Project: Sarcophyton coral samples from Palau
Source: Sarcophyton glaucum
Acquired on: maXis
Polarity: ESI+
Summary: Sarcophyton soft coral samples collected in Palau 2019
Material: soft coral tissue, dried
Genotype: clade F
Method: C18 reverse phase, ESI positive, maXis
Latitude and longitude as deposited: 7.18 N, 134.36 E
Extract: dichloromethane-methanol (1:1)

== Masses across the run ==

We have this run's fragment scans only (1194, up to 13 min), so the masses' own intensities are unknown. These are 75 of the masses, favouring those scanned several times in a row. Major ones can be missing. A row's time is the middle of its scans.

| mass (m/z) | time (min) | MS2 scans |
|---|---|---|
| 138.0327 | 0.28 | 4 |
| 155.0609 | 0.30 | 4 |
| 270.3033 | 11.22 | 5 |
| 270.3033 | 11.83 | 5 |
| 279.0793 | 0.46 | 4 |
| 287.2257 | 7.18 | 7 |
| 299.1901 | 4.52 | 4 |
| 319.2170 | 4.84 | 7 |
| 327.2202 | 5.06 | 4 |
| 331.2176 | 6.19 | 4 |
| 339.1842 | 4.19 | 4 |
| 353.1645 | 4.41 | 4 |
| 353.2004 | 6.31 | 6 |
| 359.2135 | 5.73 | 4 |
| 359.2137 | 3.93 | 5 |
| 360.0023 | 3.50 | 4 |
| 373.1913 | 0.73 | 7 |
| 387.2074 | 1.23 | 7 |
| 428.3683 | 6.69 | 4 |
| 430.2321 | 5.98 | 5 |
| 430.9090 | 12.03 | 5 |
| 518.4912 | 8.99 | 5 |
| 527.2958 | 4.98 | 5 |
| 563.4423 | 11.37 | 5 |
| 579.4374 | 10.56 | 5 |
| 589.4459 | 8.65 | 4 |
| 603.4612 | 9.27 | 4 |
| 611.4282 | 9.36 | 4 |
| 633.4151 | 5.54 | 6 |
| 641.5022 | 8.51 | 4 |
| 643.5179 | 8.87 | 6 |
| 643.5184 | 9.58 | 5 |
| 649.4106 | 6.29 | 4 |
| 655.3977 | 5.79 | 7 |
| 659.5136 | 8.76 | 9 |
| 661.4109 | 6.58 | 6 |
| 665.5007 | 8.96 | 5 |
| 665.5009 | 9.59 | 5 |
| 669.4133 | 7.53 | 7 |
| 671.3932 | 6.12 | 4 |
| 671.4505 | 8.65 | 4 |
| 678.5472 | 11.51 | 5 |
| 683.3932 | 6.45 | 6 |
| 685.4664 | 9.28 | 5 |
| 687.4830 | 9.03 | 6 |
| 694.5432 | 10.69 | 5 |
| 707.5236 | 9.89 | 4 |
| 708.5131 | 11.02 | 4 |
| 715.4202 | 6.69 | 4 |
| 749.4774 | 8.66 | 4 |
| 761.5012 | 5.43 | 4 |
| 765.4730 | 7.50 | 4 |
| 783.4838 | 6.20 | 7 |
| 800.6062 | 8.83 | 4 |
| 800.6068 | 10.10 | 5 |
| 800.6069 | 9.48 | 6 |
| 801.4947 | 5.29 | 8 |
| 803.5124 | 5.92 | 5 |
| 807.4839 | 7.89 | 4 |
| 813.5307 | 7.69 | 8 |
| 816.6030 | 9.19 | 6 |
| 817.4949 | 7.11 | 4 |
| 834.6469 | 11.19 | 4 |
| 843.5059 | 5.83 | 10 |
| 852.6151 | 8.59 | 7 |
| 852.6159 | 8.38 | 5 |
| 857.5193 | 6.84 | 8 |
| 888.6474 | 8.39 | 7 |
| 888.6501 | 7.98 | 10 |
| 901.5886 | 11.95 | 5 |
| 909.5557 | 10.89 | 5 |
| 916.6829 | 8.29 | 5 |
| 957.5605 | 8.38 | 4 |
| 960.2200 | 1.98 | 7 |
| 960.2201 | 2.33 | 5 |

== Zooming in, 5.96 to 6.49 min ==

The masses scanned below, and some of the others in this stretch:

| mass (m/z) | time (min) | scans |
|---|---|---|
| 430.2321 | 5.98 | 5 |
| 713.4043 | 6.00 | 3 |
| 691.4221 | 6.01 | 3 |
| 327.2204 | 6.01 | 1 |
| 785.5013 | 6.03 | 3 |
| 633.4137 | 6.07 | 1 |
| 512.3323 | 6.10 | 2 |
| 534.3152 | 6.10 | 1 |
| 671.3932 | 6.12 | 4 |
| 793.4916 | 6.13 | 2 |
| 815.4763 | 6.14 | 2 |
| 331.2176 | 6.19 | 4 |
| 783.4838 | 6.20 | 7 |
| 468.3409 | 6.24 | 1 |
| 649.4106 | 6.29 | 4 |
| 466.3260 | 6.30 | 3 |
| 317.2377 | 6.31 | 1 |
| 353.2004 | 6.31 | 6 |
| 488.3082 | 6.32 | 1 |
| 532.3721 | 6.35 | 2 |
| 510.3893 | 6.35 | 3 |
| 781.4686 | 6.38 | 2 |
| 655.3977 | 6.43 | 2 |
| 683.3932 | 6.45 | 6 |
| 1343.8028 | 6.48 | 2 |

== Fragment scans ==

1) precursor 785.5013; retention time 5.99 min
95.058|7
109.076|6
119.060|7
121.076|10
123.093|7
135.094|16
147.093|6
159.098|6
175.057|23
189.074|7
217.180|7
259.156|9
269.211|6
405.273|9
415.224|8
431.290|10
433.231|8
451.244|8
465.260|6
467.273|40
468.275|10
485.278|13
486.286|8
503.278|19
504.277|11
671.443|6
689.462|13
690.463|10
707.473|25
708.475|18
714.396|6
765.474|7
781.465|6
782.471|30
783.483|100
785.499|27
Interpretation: Small ions: 121.076 C7H9N2+, 119.060 C7H7N2+, 109.076 C6H9N2+.

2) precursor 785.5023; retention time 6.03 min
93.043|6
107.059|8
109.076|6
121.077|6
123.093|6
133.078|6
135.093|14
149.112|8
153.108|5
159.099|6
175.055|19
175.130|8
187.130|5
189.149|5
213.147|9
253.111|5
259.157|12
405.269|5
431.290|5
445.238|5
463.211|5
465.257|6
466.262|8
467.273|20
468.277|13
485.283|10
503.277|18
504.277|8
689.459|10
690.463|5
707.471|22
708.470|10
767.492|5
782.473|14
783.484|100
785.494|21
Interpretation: Small ions: 121.077 C7H9N2+, 109.076 C6H9N2+.

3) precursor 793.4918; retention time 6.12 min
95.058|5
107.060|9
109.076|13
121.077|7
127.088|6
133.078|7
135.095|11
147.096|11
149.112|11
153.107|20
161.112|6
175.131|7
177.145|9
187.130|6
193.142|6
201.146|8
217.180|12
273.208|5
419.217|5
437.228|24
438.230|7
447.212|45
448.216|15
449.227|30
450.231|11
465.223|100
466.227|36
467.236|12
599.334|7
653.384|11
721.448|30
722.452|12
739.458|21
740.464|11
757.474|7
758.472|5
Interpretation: Losses from the precursor: 3 H2O to 739.458. Small ions: 109.076 C6H9N2+, 107.060 C6H7N2+.

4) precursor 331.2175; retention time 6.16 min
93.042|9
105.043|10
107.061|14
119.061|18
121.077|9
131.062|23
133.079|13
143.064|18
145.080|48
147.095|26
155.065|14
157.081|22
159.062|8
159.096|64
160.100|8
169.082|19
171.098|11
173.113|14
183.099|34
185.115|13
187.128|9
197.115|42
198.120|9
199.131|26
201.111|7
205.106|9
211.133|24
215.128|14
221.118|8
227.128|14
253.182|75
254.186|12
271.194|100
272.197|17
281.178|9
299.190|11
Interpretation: Losses from the precursor: CH4O to 299.190. Small ions: 119.061 C7H7N2+, 107.061 C6H7N2+.

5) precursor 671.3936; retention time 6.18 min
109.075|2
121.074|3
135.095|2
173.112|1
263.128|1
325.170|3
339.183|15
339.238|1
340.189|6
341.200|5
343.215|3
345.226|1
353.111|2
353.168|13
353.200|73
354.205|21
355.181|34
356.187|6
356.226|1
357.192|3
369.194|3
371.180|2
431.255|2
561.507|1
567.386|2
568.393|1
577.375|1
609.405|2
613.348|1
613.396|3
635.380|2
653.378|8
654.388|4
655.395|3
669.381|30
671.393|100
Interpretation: Best ion formula, uncertain: C40H56NaO7+. Another ion of the same compound would help confirm this.

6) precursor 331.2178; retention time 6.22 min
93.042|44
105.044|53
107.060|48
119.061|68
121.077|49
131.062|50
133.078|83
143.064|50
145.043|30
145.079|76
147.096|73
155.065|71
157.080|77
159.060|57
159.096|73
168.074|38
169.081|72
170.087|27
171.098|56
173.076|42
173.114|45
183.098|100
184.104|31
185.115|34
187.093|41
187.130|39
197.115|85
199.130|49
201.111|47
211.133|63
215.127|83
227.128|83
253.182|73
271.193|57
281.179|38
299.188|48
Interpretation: Small ions: 107.060 C6H7N2+, 105.044 C6H5N2+.

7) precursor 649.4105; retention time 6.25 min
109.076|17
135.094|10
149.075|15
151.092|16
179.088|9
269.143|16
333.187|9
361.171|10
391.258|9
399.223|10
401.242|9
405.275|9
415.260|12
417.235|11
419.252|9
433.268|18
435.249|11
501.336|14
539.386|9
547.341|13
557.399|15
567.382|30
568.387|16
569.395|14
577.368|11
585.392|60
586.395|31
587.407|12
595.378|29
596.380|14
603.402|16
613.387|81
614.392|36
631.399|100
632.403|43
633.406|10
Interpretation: Best ion formula, uncertain: C40H57O7+.
Annotated peaks:
  631.399 = C40H55O6+ (loss of H2O)
  613.387 = C40H53O5+ (loss of 2 H2O)
  603.402 = C39H55O5+ (loss of CH2O2)
  595.378 = C40H51O4+ (loss of 3 H2O)
  587.407 = C39H55O4+ (loss of CH2O3)
  585.392 = C39H53O4+ (loss of CH2O2 + H2O)
  577.368 = C40H49O3+
  567.382 = C39H51O3+
  557.399 = C38H53O3+ (loss of C2H4O4)
  547.341 = C35H47O5+
  501.336 = C34H45O3+

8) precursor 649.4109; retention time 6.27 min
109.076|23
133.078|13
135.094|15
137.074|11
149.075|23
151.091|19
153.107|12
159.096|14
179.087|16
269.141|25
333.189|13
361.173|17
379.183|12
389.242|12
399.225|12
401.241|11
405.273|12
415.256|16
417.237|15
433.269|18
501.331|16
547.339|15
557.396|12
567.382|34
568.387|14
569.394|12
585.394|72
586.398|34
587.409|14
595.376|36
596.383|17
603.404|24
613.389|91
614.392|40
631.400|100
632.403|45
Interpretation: Best ion formula, uncertain: C40H57O7+.

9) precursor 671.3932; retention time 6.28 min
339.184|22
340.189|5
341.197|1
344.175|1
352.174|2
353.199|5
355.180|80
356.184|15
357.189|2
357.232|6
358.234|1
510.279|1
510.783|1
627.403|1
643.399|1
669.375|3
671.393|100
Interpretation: Best ion formula, uncertain: C40H56NaO7+. Another ion of the same compound would help confirm this.

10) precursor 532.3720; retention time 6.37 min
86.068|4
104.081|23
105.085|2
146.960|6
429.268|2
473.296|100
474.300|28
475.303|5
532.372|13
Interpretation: Losses from the precursor: C3H9N to 473.296. Small ions: 104.081 C3H10N3O+.

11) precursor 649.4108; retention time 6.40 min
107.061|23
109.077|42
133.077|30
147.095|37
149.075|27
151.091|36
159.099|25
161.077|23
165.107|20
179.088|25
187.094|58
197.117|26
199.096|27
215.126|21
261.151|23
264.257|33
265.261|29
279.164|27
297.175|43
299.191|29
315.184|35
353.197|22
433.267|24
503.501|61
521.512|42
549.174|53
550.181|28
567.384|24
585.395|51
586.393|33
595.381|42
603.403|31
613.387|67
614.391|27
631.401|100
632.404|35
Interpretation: Best ion formula, uncertain: C40H57O7+. A better scan would help confirm this. Some main peaks are unassigned, so the spectrum may be mixed.

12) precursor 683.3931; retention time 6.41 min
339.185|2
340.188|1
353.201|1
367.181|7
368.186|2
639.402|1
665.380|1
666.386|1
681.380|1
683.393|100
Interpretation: Losses from the precursor: H2O to 665.380, CO2 to 639.402. Ranked ion formulas (unconfirmed): C38H55N2O9+ 0.12.

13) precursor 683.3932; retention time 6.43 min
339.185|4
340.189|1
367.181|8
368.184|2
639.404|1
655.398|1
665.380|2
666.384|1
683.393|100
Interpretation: Losses from the precursor: H2O to 665.380, CO to 655.398.

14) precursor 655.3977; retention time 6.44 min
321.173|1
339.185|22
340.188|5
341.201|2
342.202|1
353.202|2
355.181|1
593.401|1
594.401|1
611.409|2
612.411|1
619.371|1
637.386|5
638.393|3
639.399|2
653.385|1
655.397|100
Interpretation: Likely formula C40H56O6 ([M+Na]+, ion C40H56NaO6+).

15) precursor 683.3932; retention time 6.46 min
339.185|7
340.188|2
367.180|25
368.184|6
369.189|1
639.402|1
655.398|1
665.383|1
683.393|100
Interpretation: Unknown.

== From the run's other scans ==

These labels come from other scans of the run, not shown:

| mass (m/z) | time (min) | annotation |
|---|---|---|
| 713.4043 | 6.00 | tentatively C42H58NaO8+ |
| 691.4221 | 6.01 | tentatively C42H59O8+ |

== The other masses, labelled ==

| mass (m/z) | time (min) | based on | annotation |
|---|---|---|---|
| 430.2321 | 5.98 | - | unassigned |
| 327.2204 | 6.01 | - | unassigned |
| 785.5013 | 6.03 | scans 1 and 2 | unassigned |
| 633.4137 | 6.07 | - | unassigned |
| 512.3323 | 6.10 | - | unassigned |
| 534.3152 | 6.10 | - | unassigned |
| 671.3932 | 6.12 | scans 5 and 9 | tentatively C40H56NaO7+ |
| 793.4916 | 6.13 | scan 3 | unassigned |
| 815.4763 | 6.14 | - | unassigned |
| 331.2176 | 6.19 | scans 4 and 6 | unassigned |
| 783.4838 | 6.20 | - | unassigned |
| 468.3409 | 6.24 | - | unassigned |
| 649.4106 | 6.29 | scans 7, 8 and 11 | tentatively C40H57O7+ |
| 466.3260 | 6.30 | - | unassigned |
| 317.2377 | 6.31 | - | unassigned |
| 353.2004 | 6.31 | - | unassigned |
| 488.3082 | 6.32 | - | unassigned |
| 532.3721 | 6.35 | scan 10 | unassigned |
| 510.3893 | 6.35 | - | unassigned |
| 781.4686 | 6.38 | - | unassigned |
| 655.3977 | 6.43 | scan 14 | probably C40H56O6 [M+Na]+ |
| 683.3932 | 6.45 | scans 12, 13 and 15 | unassigned |
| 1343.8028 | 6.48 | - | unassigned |